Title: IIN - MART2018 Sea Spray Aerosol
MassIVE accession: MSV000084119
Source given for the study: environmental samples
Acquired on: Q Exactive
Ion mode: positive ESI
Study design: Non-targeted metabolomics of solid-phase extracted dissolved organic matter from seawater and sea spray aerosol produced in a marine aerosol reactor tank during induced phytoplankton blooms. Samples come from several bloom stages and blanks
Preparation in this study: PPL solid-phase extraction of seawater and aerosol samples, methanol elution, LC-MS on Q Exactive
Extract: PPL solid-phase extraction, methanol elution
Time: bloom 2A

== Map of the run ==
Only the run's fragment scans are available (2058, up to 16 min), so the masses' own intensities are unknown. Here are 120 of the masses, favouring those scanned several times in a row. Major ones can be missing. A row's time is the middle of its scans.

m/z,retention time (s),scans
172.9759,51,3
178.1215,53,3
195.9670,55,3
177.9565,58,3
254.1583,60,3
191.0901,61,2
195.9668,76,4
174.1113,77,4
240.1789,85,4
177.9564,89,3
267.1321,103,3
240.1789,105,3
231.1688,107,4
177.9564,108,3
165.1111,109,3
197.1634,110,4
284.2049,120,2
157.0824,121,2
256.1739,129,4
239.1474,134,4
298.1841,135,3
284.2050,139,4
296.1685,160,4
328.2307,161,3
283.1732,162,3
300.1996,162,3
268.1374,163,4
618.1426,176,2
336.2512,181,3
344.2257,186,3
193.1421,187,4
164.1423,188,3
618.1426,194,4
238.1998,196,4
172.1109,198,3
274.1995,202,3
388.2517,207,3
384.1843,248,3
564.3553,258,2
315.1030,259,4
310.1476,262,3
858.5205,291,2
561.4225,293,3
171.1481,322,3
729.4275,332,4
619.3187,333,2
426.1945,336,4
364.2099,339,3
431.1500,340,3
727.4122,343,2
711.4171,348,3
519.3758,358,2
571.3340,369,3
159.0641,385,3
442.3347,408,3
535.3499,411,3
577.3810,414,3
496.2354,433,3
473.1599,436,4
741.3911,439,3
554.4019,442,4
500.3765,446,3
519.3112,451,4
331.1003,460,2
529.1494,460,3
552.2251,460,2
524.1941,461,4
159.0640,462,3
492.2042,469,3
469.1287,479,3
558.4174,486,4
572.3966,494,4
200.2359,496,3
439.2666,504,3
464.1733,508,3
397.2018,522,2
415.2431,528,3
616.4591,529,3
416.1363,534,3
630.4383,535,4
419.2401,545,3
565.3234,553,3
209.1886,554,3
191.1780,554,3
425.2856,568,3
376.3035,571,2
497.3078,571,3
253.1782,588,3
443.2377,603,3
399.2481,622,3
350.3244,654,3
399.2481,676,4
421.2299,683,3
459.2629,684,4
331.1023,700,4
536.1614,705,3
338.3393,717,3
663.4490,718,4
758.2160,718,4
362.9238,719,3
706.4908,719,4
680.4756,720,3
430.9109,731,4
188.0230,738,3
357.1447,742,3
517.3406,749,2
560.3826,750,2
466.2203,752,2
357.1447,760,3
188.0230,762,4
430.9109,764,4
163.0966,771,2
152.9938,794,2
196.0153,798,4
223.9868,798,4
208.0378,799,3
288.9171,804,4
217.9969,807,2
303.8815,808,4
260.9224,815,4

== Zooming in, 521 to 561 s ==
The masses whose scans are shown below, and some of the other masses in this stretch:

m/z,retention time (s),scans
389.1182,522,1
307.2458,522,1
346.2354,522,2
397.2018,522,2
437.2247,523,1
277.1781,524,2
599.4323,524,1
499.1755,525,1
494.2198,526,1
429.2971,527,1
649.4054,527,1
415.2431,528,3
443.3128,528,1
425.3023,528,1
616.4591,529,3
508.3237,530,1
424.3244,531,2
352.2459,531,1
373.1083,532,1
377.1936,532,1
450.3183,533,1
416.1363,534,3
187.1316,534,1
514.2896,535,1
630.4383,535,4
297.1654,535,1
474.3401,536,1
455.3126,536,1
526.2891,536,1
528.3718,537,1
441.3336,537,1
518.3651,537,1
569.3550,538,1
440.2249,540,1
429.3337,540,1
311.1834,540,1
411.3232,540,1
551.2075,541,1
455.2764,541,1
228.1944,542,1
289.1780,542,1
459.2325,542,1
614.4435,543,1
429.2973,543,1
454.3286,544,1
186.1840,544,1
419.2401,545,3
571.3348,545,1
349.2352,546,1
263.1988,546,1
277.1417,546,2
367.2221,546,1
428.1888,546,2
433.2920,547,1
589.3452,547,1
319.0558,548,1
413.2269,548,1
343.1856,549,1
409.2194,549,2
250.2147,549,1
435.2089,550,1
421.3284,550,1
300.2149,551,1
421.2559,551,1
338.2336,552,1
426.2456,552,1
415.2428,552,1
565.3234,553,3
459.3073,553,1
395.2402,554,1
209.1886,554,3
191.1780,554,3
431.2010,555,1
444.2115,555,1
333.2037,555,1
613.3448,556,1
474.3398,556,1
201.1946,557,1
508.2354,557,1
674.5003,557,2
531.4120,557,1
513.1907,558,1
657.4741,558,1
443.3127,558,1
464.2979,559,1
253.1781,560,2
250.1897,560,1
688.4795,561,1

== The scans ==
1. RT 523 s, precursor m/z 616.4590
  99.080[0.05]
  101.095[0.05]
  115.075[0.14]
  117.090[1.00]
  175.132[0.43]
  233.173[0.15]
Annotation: PPG (10), CC(O)COC(C)COC(C)COC(C)COC(C)COC(C)COC(C)COC(C)COC(C)COC(C)CO or a close isomer (C30H62O11, [M+NH4]+).
Assigned peaks: 233.173 = C12H25O4+; 175.132 = C9H19O3+; 117.090 = C6H13O2+; 115.075 = C6H11O2+; 101.095 = C6H13O+; 99.080 = C6H11O+
Chance of each structure for C30H62O11 [M+NH4]+: PPG (10), CC(O)COC(C)COC(C)COC(C)COC(C)COC(C)COC(C)COC(C)COC(C)COC(C)CO 0.48; CC(O)COC(C)COC(C)COC(C)COC(C)COCC(C)OCC(C)OCC(C)OCC(C)OCC(C)O 0.10; something else 0.42

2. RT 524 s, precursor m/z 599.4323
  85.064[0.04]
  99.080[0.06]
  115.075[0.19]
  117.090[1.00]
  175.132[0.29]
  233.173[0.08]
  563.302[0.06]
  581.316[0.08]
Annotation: Appears at about the same time as scan 1, and together they fit one molecule, C30H62O11, as [M+NH4]+ there and [M+H]+ here. PPG (10), CC(O)COC(C)COC(C)COC(C)COC(C)COC(C)COC(C)COC(C)COC(C)COC(C)CO or a close isomer (C30H62O11, [M+H]+).
Assigned peaks: 233.173 = C12H25O4+; 175.132 = C9H19O3+; 117.090 = C6H13O2+; 115.075 = C6H11O2+; 99.080 = C6H11O+; 85.064 = C5H9O+
Chance of each structure for C30H62O11 [M+H]+: PPG (10), CC(O)COC(C)COC(C)COC(C)COC(C)COC(C)COC(C)COC(C)COC(C)COC(C)CO 0.49; CC(O)COC(C)COC(C)COC(C)COC(C)COCC(C)OCC(C)OCC(C)OCC(C)OCC(C)O 0.09; something else 0.42

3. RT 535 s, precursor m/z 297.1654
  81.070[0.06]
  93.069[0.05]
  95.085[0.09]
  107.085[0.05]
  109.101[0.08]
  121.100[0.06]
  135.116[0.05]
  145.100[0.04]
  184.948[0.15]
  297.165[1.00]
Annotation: C14H26NaO5+; most likely C14H26O5 as [M+Na]+. No structure assigned. This ion alone may not settle the call.
Assigned peaks: 297.165 = precursor; 145.100 = C11H13+; 135.116 = C10H15+; 121.100 = C9H13+; 109.101 = C8H13+; 107.085 = C8H11+; 95.085 = C7H11+; 93.069 = C7H9+; 81.070 = C6H9+

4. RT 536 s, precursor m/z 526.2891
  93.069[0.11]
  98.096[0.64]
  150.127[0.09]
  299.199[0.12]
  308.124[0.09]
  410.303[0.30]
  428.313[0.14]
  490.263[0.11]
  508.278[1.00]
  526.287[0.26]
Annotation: C27H45NO7P+; most likely C27H44NO7P as [M+H]+. No structure assigned.
Assigned peaks: 526.287 = precursor; 508.278 = C27H43NO6P+ (H2O lost); 428.313 = C27H42NO3+ (H3PO4 lost); 308.124 = C12H23NO6P+; 299.199 = C20H27O2+; 150.127 = C10H16N+; 98.096 = C6H12N+; 93.069 = C7H9+

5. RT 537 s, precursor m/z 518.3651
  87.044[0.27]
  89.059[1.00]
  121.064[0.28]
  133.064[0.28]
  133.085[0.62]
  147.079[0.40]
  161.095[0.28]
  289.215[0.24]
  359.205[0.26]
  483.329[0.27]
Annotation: C27H52NO8+; most likely C27H48O8 as [M+NH4]+. No structure assigned.
Assigned peaks: 483.329 = C27H47O7+ (H2O + NH3 lost); 359.205 = C18H31O7+; 161.095 = C11H13O+; 147.079 = C10H11O+; 133.064 = C9H9O+; 121.064 = C8H9O+; 87.044 = C4H7O2+

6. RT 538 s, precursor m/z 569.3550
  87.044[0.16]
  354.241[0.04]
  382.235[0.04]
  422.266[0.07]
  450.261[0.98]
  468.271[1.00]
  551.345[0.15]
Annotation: Level 4: C33H49N2O6+.
Assigned peaks: 551.345 = C33H47N2O5+ (H2O lost); 468.271 = C28H38NO5+; 450.261 = C28H36NO4+; 422.266 = C27H36NO3+; 382.235 = C24H32NO3+; 354.241 = C23H32NO2+; 87.044 = C4H7O2+

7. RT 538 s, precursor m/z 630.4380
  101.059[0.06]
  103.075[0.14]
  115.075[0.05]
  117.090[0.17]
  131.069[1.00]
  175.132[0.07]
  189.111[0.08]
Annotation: C30H64NO12+; most likely C30H60O12 as [M+NH4]+. No structure assigned.
Assigned peaks: 189.111 = C9H17O4+; 175.132 = C9H19O3+; 131.069 = C6H11O3+; 117.090 = C6H13O2+; 115.075 = C6H11O2+; 103.075 = C5H11O2+; 101.059 = C5H9O2+
Chance of each structure for C30H60O12 [M+NH4]+: CC(O)COC(C)COC(C)COC(C)COC(C)COC(C)COC(C)COC(C)COC(C)COC(C)C(=O)O (in silico) 0.09; CC(O)COC(C)COC(C)COC(C)COC(C)COC(C)COC(C)COC(C)COC(C)COCCC(=O)O 0.06; something else 0.85

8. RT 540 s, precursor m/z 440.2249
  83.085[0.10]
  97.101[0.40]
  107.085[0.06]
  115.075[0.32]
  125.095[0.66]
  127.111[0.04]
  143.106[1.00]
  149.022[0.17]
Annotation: C22H34NO8+; most likely C22H30O8 as [M+NH4]+. No structure assigned.
Assigned peaks: 149.022 = C8H5O3+; 143.106 = C8H15O2+; 127.111 = C8H15O+; 125.095 = C8H13O+; 115.075 = C6H11O2+; 107.085 = C8H11+; 97.101 = C7H13+; 83.085 = C6H11+

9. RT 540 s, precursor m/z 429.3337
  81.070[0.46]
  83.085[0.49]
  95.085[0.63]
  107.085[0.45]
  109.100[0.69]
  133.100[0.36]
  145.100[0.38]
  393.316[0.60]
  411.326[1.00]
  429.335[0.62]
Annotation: The ion is C28H45O3+.
Assigned peaks: 429.335 = precursor; 145.100 = C11H13+; 133.100 = C10H13+; 109.100 = C8H13+; 107.085 = C8H11+; 95.085 = C7H11+; 83.085 = C6H11+; 81.070 = C6H9+

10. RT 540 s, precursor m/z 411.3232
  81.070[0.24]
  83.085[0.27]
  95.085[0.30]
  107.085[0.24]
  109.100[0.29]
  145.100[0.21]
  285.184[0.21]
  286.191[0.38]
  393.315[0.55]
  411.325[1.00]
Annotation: Best ion formula, uncertain: C28H43O2+. Class: Steroids and steroid derivatives.
Assigned peaks: 411.325 = precursor; 286.191 = C19H26O2+•; 145.100 = C11H13+; 109.100 = C8H13+; 107.085 = C8H11+; 95.085 = C7H11+; 83.085 = C6H11+; 81.070 = C6H9+

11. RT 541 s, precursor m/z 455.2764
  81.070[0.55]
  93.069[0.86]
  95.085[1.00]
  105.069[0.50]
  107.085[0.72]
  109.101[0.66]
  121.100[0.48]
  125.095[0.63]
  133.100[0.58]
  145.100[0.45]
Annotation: The ion is C28H39O5+.
Assigned peaks: 145.100 = C11H13+; 133.100 = C10H13+; 125.095 = C8H13O+; 121.100 = C9H13+; 109.101 = C8H13+; 107.085 = C8H11+; 105.069 = C8H9+; 95.085 = C7H11+; 93.069 = C7H9+; 81.070 = C6H9+

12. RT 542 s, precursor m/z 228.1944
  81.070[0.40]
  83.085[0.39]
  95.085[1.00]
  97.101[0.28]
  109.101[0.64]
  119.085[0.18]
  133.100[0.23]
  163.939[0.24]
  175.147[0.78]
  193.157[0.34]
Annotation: The ion is C13H26NO2+. Class: Fatty Acyls.
Assigned peaks: 193.157 = C13H21O+ (H2O + NH3 lost); 175.147 = C13H19+ (2 H2O + NH3 lost); 133.100 = C10H13+; 119.085 = C9H11+; 109.101 = C8H13+; 97.101 = C7H13+; 95.085 = C7H11+; 83.085 = C6H11+; 81.070 = C6H9+

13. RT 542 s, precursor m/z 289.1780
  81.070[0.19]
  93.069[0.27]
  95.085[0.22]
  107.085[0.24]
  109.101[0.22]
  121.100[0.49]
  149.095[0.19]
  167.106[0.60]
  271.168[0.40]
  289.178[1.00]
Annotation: The ion is C18H25O3+.
Assigned peaks: 289.178 = precursor; 271.168 = C18H23O2+ (H2O lost); 167.106 = C10H15O2+; 149.095 = C10H13O+; 121.100 = C9H13+; 109.101 = C8H13+; 107.085 = C8H11+; 95.085 = C7H11+; 93.069 = C7H9+; 81.070 = C6H9+

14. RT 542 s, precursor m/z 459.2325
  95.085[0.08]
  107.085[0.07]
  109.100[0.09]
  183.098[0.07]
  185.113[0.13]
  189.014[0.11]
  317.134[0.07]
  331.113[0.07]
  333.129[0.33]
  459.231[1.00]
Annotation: C24H36NaO7+; most likely C24H36O7 as [M+Na]+. No structure assigned.
Assigned peaks: 459.231 = precursor; 333.129 = C16H22NaO6+; 331.113 = C16H20NaO6+; 317.134 = C16H22NaO5+; 189.014 = C8H6NaO4+; 185.113 = C8H18NaO3+; 183.098 = C8H16NaO3+; 109.100 = C8H13+; 107.085 = C8H11+; 95.085 = C7H11+

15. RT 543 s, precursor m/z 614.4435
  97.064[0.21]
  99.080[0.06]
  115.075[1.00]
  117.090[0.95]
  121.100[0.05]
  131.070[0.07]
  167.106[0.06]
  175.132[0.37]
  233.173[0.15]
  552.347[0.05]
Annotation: C30H64NO11+; most likely C30H60O11 as [M+NH4]+. No structure assigned. Class: Organooxygen compounds.
Assigned peaks: 233.173 = C12H25O4+; 175.132 = C9H19O3+; 167.106 = C10H15O2+; 131.070 = C6H11O3+; 121.100 = C9H13+; 117.090 = C6H13O2+; 115.075 = C6H11O2+; 99.080 = C6H11O+; 97.064 = C6H9O+
Chance of each structure for C30H60O11 [M+NH4]+: CC(O)COC(C)COC(C)COC(C)COC(C)COC(C)COC(C)COC(C)COC(C)COCC1CO1 (in silico) 0.14; CC(CO)OCC(C)OCC(C)OCC(C)OCC(C)OCC(C)OCC(C)OCC(C)OCC(C)OCC1CO1 (in silico) 0.03; something else 0.83

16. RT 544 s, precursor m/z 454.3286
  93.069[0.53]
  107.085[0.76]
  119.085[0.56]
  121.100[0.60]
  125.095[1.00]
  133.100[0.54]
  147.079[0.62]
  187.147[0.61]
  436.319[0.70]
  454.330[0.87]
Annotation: The ion is C29H44NO3+.
Assigned peaks: 454.330 = precursor; 436.319 = C29H42NO2+ (H2O lost); 187.147 = C14H19+; 147.079 = C10H11O+; 133.100 = C10H13+; 125.095 = C8H13O+; 121.100 = C9H13+; 119.085 = C9H11+; 107.085 = C8H11+; 93.069 = C7H9+

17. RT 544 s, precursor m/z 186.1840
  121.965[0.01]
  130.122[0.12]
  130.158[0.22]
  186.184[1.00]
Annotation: C11H24NO+; most likely C11H23NO as [M+H]+. No structure assigned.
Assigned peaks: 186.184 = precursor; 130.158 = C8H20N+ (C3H4O lost); 130.122 = C7H16NO+ (C4H8 lost)
Chance of each structure for C11H23NO [M+H]+: N,N-dibutylpropanamide, CCCCN(CCCC)C(=O)CC 0.31; something else 0.69

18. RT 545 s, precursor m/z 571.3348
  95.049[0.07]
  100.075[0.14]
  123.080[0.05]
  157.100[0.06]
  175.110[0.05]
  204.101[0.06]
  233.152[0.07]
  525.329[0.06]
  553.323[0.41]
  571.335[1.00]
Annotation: Formula only (level 4): ion C32H47N2O7+; adduct uncertain.
Assigned peaks: 571.335 = precursor; 553.323 = C32H45N2O6+ (H2O lost); 525.329 = C31H45N2O5+ (CH2O2 lost); 233.152 = C15H21O2+; 204.101 = C12H14NO2+; 175.110 = C12H15O+; 157.100 = C12H13+; 123.080 = C8H11O+; 100.075 = C5H10NO+; 95.049 = C6H7O+

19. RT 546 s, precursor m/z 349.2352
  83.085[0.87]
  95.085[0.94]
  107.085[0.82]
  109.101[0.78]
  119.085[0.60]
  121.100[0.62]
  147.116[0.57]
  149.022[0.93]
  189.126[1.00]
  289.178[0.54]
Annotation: The ion is C21H33O4+.
Assigned peaks: 289.178 = C18H25O3+ (C3H8O lost); 189.126 = C13H17O+; 149.022 = C8H5O3+; 147.116 = C11H15+; 121.100 = C9H13+; 119.085 = C9H11+; 109.101 = C8H13+; 107.085 = C8H11+; 95.085 = C7H11+; 83.085 = C6H11+

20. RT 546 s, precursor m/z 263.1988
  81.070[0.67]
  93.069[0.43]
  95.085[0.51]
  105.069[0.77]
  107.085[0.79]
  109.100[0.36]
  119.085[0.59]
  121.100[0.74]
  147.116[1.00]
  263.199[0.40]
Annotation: The ion is C17H27O2+.
Assigned peaks: 263.199 = precursor; 147.116 = C11H15+; 121.100 = C9H13+; 119.085 = C9H11+; 109.100 = C8H13+; 107.085 = C8H11+; 105.069 = C8H9+; 95.085 = C7H11+; 93.069 = C7H9+; 81.070 = C6H9+

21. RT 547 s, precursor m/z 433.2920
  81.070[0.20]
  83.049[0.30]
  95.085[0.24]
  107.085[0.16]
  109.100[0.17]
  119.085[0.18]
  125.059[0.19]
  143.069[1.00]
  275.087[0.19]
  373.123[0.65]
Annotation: The ion is C26H41O5+.
Assigned peaks: 143.069 = C7H11O3+; 125.059 = C7H9O2+; 119.085 = C9H11+; 109.100 = C8H13+; 107.085 = C8H11+; 95.085 = C7H11+; 83.049 = C5H7O+; 81.070 = C6H9+

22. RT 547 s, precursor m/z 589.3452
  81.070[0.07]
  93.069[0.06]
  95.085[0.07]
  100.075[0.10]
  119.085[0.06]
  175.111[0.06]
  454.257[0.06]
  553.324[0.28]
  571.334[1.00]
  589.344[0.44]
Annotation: Losses from the precursor: H2O to 571.334, 2 H2O to 553.324. Tentative formulas, best first: C32H49N2O8+, score 0.72. The first would be C32H48N2O8 as [M+H]+. If C32H49N2O8+: peaks explained: 571.334 C32H47N2O7+, 553.324 C32H45N2O6+, 454.257 C27H36NO5+, 175.111 C12H15O+, 119.085 C9H11+, 100.075 C5H10NO+, 95.085 C7H11+, 93.069 C7H9+, 81.070 C6H9+.

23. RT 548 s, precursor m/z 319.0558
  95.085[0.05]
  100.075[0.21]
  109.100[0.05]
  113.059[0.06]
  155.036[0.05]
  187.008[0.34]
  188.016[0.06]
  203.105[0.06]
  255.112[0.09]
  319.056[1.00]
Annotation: Best ion formula, uncertain: C10H20N2NaO2S3+.
Assigned peaks: 319.056 = precursor; 255.112 = C10H20N2NaO2S+ (S2 lost); 188.016 = C5H11NNaOS2+; 113.059 = C6H9O2+; 109.100 = C8H13+; 100.075 = C5H10NO+; 95.085 = C7H11+
Chance of each structure for C10H20N2O2S3 [M+Na]+: CCN(CC)C(=O)SSSC(=O)N(CC)CC (in silico) 0.07; CCN(CC)C(=S)OSOC(=S)N(CC)CC (in silico) 0.03; something else 0.90

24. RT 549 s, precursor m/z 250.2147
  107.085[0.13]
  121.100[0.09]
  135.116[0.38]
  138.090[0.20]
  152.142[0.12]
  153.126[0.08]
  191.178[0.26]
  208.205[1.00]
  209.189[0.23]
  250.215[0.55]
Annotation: The ion is C16H28NO+.
Assigned peaks: 250.215 = precursor; 209.189 = C14H25O+ (C2H3N lost); 208.205 = C14H26N+ (C2H2O lost); 191.178 = C14H23+ (C2H5NO lost); 153.126 = C10H17O+ (C6H11N lost); 152.142 = C10H18N+ (C6H10O lost); 138.090 = C8H12NO+; 135.116 = C10H15+; 121.100 = C9H13+; 107.085 = C8H11+

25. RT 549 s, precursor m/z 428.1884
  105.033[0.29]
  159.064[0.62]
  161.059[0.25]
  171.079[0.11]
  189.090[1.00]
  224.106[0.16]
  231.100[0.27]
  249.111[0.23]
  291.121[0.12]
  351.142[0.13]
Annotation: C20H30NO9+; most likely C20H26O9 as [M+NH4]+. No structure assigned.
Assigned peaks: 351.142 = C18H23O7+ (C2H7NO2 lost); 291.121 = C16H19O5+; 249.111 = C14H17O4+; 231.100 = C14H15O3+; 224.106 = C15H14NO+; 189.090 = C12H13O2+; 171.079 = C12H11O+; 161.059 = C10H9O2+; 159.064 = C7H11O4+; 105.033 = C7H5O+

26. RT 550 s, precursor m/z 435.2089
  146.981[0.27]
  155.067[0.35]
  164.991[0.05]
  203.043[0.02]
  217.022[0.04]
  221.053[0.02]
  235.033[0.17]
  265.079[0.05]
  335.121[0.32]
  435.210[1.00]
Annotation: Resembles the [M+Na]+ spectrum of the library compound (CCCCOCCOP(=O)(OCCOCCCC)OCCOCCC(C)O, m/z 437.2275); the precursor differs by -H2. Formula C18H37O8P, [M+Na]+. Suggests two fewer hydrogens (one more ring or double bond). The scaffold is a hypothesis.
Assigned peaks: 435.210 = precursor; 335.121 = C12H25NaO7P+; 235.033 = C6H13NaO6P+; 221.053 = C6H15NaO5P+; 217.022 = C6H11NaO5P+; 203.043 = C6H13NaO4P+; 164.991 = C2H7NaO5P+; 155.067 = C6H12NaO3+; 146.981 = C2H5NaO4P+

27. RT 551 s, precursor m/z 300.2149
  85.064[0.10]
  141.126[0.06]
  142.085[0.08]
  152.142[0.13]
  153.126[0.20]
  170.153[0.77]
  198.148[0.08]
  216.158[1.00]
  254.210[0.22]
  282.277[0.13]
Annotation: C16H30NO4+; most likely C16H29NO4 as [M+H]+. No structure assigned.
Assigned peaks: 254.210 = C15H28NO2+ (CH2O2 lost); 216.158 = C11H22NO3+ (C5H8O lost); 198.148 = C11H20NO2+; 170.153 = C10H20NO+; 153.126 = C10H17O+; 152.142 = C10H18N+; 142.085 = C7H12NO2+; 141.126 = C9H17O+; 85.064 = C5H9O+

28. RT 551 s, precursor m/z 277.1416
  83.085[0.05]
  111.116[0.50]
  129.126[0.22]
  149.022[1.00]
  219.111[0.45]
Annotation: The ion is C16H21O4+.
Assigned peaks: 149.022 = C8H5O3+; 129.126 = C8H17O+; 111.116 = C8H15+; 83.085 = C6H11+
Chance of each structure for C16H22O5 [M+H-H2O]+: Mono(2-ethyl-5-hydroxyhexyl)phthalate, CCC(CCC(C)O)COC(=O)c1ccccc1C(=O)O 0.18; something else 0.82

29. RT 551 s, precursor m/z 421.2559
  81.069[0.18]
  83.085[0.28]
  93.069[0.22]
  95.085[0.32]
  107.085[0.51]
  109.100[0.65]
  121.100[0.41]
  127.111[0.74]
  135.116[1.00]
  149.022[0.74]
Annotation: The ion is C24H37O6+.
Assigned peaks: 149.022 = C8H5O3+; 135.116 = C10H15+; 127.111 = C8H15O+; 121.100 = C9H13+; 109.100 = C8H13+; 107.085 = C8H11+; 95.085 = C7H11+; 93.069 = C7H9+; 83.085 = C6H11+; 81.069 = C6H9+

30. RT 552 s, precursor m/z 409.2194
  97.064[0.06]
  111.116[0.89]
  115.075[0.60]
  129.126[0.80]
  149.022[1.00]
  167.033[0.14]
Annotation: C22H33O7+; most likely C22H32O7 as [M+H]+. No structure assigned.
Assigned peaks: 167.033 = C8H7O4+; 149.022 = C8H5O3+; 129.126 = C8H17O+; 115.075 = C6H11O2+; 111.116 = C8H15+; 97.064 = C6H9O+

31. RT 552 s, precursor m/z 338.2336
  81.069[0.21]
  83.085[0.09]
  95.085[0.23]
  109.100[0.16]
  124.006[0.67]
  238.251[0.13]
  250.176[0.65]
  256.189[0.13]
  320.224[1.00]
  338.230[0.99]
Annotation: Losses from the precursor: H2O to 320.224. Small ions: 109.100 C8H13+, 95.085 C7H11+, 83.085 C6H11+, 81.069 C6H9+.

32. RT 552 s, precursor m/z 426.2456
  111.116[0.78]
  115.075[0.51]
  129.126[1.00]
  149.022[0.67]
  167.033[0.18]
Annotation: Appears at about the same time as scan 30, and together they fit one molecule, C22H32O7, as [M+H]+ there and [M+NH4]+ here. So this ion is probably C22H36NO7+.
Assigned peaks: 167.033 = C8H7O4+; 149.022 = C8H5O3+; 129.126 = C8H17O+; 115.075 = C6H11O2+; 111.116 = C8H15+

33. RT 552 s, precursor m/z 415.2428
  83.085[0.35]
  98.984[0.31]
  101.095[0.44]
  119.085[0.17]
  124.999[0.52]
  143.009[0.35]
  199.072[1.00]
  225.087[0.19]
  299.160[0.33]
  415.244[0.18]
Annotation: Likely bis(2-butoxyethyl) 2-(3-hydroxybutoxy)ethyl phosphate, CCCCOCCOP(=O)(OCCOCCCC)OCCOCCC(C)O or a close isomer (C18H39O8P, [M+H]+). Class: Organic phosphoric acids and derivatives.
Assigned peaks: 415.244 = precursor; 299.160 = C12H28O6P+; 225.087 = C8H18O5P+; 199.072 = C6H16O5P+; 143.009 = C2H8O5P+; 124.999 = C2H6O4P+; 119.085 = C9H11+; 101.095 = C6H13O+; 98.984 = H4O4P+; 83.085 = C6H11+

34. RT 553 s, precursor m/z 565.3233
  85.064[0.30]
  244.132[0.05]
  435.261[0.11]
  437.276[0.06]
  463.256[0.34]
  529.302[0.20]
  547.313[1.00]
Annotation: The ion is C33H45N2O6+.
Assigned peaks: 547.313 = C33H43N2O5+ (H2O lost); 529.302 = C33H41N2O4+ (2 H2O lost); 463.256 = C28H35N2O4+; 437.276 = C27H37N2O3+; 435.261 = C27H35N2O3+; 244.132 = C15H18NO2+; 85.064 = C5H9O+

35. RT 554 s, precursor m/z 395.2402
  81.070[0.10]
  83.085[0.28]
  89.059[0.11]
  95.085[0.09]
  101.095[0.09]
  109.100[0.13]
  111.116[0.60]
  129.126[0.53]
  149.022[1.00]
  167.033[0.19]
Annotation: C22H35O6+; most likely C22H34O6 as [M+H]+. No structure assigned.
Assigned peaks: 167.033 = C8H7O4+; 149.022 = C8H5O3+; 129.126 = C8H17O+; 111.116 = C8H15+; 109.100 = C8H13+; 101.095 = C6H13O+; 95.085 = C7H11+; 83.085 = C6H11+; 81.070 = C6H9+
Chance of each structure for C22H34O6 [M+H]+: CCC=CCC=CCC(O)C1CC(O)C(C=CC(O)CC=CCCC(=O)O)O1 0.07; delta18-13-NeuroF, CCC(O)C=CC(O)C1CC(O)C(CC=CCC=CCC=CCCC(=O)O)O1 0.03; something else 0.90

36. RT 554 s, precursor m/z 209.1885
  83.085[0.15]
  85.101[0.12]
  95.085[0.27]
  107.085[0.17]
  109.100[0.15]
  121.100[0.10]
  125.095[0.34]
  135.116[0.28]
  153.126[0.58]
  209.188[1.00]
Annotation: The ion is C14H25O+.
Assigned peaks: 209.188 = precursor; 153.126 = C10H17O+ (C4H8 lost); 135.116 = C10H15+ (C4H10O lost); 125.095 = C8H13O+ (C6H12 lost); 121.100 = C9H13+ (C5H12O lost); 109.100 = C8H13+; 107.085 = C8H11+; 95.085 = C7H11+; 85.101 = C6H13+; 83.085 = C6H11+

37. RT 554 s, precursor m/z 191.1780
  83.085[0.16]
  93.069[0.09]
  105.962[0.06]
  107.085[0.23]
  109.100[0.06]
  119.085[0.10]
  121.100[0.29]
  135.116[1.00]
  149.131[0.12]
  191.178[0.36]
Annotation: The ion is C14H23+.
Assigned peaks: 191.178 = precursor; 149.131 = C11H17+ (C3H6 lost); 135.116 = C10H15+ (C4H8 lost); 121.100 = C9H13+ (C5H10 lost); 119.085 = C9H11+ (C5H12 lost); 109.100 = C8H13+ (C6H10 lost); 107.085 = C8H11+ (C6H12 lost); 93.069 = C7H9+ (C7H14 lost); 83.085 = C6H11+

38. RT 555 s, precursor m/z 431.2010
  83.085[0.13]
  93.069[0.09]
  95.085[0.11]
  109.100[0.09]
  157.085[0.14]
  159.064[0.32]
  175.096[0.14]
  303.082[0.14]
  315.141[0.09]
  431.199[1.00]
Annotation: C22H32NaO7+; most likely C22H32O7 as [M+Na]+. No structure assigned.
Assigned peaks: 431.199 = precursor; 315.141 = C15H23O7+; 303.082 = C14H16NaO6+; 175.096 = C8H15O4+; 159.064 = C7H11O4+; 157.085 = C8H13O3+; 109.100 = C8H13+; 95.085 = C7H11+; 93.069 = C7H9+; 83.085 = C6H11+

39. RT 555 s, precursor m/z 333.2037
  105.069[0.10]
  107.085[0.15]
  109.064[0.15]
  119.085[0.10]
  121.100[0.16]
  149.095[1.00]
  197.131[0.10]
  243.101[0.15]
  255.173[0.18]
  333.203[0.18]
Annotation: The ion is C20H29O4+.
Assigned peaks: 333.203 = precursor; 255.173 = C18H23O+ (C2H6O3 lost); 197.131 = C15H17+; 149.095 = C10H13O+; 121.100 = C9H13+; 119.085 = C9H11+; 109.064 = C7H9O+; 107.085 = C8H11+; 105.069 = C8H9+

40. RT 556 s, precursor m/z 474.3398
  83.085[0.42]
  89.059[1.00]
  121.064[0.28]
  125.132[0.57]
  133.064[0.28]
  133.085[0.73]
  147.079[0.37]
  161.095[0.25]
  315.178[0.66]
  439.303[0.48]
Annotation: C25H48NO7+; most likely C25H44O7 as [M+NH4]+. No structure assigned.
Assigned peaks: 439.303 = C25H43O6+ (H2O + NH3 lost); 315.178 = C16H27O6+; 161.095 = C11H13O+; 147.079 = C10H11O+; 133.064 = C9H9O+; 125.132 = C9H17+; 121.064 = C8H9O+; 83.085 = C6H11+

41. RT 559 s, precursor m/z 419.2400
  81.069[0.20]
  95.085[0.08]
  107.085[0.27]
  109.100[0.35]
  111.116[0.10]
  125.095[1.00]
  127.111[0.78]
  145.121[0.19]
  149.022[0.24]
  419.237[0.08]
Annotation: Best ion formula, uncertain: C24H35O6+.
Assigned peaks: 419.237 = precursor; 149.022 = C8H5O3+; 145.121 = C8H17O2+; 127.111 = C8H15O+; 125.095 = C8H13O+; 111.116 = C8H15+; 109.100 = C8H13+; 107.085 = C8H11+; 95.085 = C7H11+; 81.069 = C6H9+

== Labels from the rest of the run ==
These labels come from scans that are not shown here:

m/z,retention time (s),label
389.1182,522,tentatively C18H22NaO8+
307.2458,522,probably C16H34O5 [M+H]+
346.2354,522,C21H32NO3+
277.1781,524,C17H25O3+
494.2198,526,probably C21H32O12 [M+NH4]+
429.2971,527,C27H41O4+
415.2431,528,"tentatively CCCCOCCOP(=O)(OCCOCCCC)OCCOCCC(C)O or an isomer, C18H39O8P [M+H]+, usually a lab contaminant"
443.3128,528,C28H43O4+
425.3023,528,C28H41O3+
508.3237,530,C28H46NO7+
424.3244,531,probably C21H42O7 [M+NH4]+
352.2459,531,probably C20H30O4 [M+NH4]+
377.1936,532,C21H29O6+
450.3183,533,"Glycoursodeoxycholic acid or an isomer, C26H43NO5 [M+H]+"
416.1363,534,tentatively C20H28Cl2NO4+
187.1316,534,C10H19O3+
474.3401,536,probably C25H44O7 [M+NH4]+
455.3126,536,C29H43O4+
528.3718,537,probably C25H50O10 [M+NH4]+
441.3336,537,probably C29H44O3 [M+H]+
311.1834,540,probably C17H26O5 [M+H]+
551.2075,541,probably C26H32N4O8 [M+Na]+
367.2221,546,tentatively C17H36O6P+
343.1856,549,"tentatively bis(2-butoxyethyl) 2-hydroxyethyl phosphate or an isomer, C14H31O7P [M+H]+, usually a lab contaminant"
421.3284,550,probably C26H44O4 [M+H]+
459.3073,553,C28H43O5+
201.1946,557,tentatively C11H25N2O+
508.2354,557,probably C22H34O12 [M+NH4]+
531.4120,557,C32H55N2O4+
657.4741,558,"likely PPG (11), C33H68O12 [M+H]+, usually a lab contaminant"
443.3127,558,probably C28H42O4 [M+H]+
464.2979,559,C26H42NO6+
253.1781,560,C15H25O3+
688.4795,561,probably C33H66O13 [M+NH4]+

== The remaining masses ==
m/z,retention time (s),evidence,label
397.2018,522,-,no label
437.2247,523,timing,"probably [M+Na]+ of the molecule that gives 415.2431 (tentatively CCCCOCCOP(=O)(OCCOCCCC)OCCOCCC(C)O or an isomer), usually a lab contaminant"
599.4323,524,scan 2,"PPG (10) or an isomer, C30H62O11 [M+H]+, usually a lab contaminant"
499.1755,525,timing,probably [M+Na]+ of the molecule that gives 494.2198 (C21H32O12)
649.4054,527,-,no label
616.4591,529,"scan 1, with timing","probably [M+NH4]+ of the molecule that gives 599.4323 (PPG (10) or an isomer), usually a lab contaminant"
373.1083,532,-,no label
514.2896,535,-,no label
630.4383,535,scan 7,probably C30H60O12 [M+NH4]+
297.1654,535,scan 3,probably C14H26O5 [M+Na]+
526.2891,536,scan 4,probably C27H44NO7P [M+H]+
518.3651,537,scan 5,probably C27H48O8 [M+NH4]+
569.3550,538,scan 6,C33H49N2O6+
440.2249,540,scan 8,probably C22H30O8 [M+NH4]+
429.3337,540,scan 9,C28H45O3+
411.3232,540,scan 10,tentatively C28H43O2+
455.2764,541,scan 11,C28H39O5+
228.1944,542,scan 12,C13H26NO2+
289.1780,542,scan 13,C18H25O3+
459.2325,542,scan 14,probably C24H36O7 [M+Na]+
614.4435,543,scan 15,probably C30H60O11 [M+NH4]+
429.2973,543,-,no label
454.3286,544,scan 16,C29H44NO3+
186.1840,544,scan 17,probably C11H23NO [M+H]+
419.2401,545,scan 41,tentatively C24H35O6+
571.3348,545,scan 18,C32H47N2O7+
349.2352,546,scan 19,C21H33O4+
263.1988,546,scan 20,C17H27O2+
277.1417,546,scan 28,C16H21O4+
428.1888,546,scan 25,probably C20H26O9 [M+NH4]+
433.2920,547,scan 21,C26H41O5+
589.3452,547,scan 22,no label
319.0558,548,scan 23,tentatively C10H20N2NaO2S3+
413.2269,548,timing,probably [M+H]+ of the molecule that gives 435.2089 (C18H37O8P)
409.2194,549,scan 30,probably C22H32O7 [M+H]+
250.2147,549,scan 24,C16H28NO+
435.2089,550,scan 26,probably C18H37O8P [M+Na]+
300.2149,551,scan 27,probably C16H29NO4 [M+H]+
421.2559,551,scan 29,C24H37O6+
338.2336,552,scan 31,no label
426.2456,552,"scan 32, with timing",probably [M+NH4]+ of the molecule that gives 409.2194 (C22H32O7)
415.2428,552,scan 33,"likely bis(2-butoxyethyl) 2-(3-hydroxybutoxy)ethyl phosphate or an isomer, C18H39O8P [M+H]+, usually a lab contaminant"
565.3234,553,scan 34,C33H45N2O6+
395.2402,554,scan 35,probably C22H34O6 [M+H]+
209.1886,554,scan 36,C14H25O+
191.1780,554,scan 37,C14H23+
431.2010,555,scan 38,probably C22H32O7 [M+Na]+
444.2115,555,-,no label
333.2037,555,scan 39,C20H29O4+
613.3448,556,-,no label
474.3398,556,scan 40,probably C25H44O7 [M+NH4]+
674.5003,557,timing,"probably [M+NH4]+ of the molecule that gives 657.4741 (likely PPG (11)), usually a lab contaminant"
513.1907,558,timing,probably [M+Na]+ of the molecule that gives 508.2354 (C22H34O12)
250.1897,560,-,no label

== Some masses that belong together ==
- At 524 s, 2 masses probably come from one molecule, PPG (10) or an isomer (C30H62O11), usually a lab contaminant: 599.4323 [M+H]+ and 616.4591 [M+NH4]+.
- At 526 s, 2 masses probably come from one molecule, C21H32O12: 494.2198 [M+NH4]+ and 499.1755 [M+Na]+.
- At 528 s, 2 masses probably come from one molecule, tentatively CCCCOCCOP(=O)(OCCOCCCC)OCCOCCC(C)O or an isomer (C18H39O8P), usually a lab contaminant: 415.2431 [M+H]+ and 437.2247 [M+Na]+.
- At 549 s, 2 masses probably come from one molecule, C22H32O7: 409.2194 [M+H]+ and 426.2456 [M+NH4]+.
- At 550 s, 2 masses probably come from one molecule, C18H37O8P: 435.2089 [M+Na]+ and 413.2269 [M+H]+.
- At 557 s, 2 masses probably come from one molecule, C22H34O12: 508.2354 [M+NH4]+ and 513.1907 [M+Na]+.
- At 558 s, 2 masses probably come from one molecule, likely PPG (11) (C33H68O12), usually a lab contaminant: 657.4741 [M+H]+ and 674.5003 [M+NH4]+.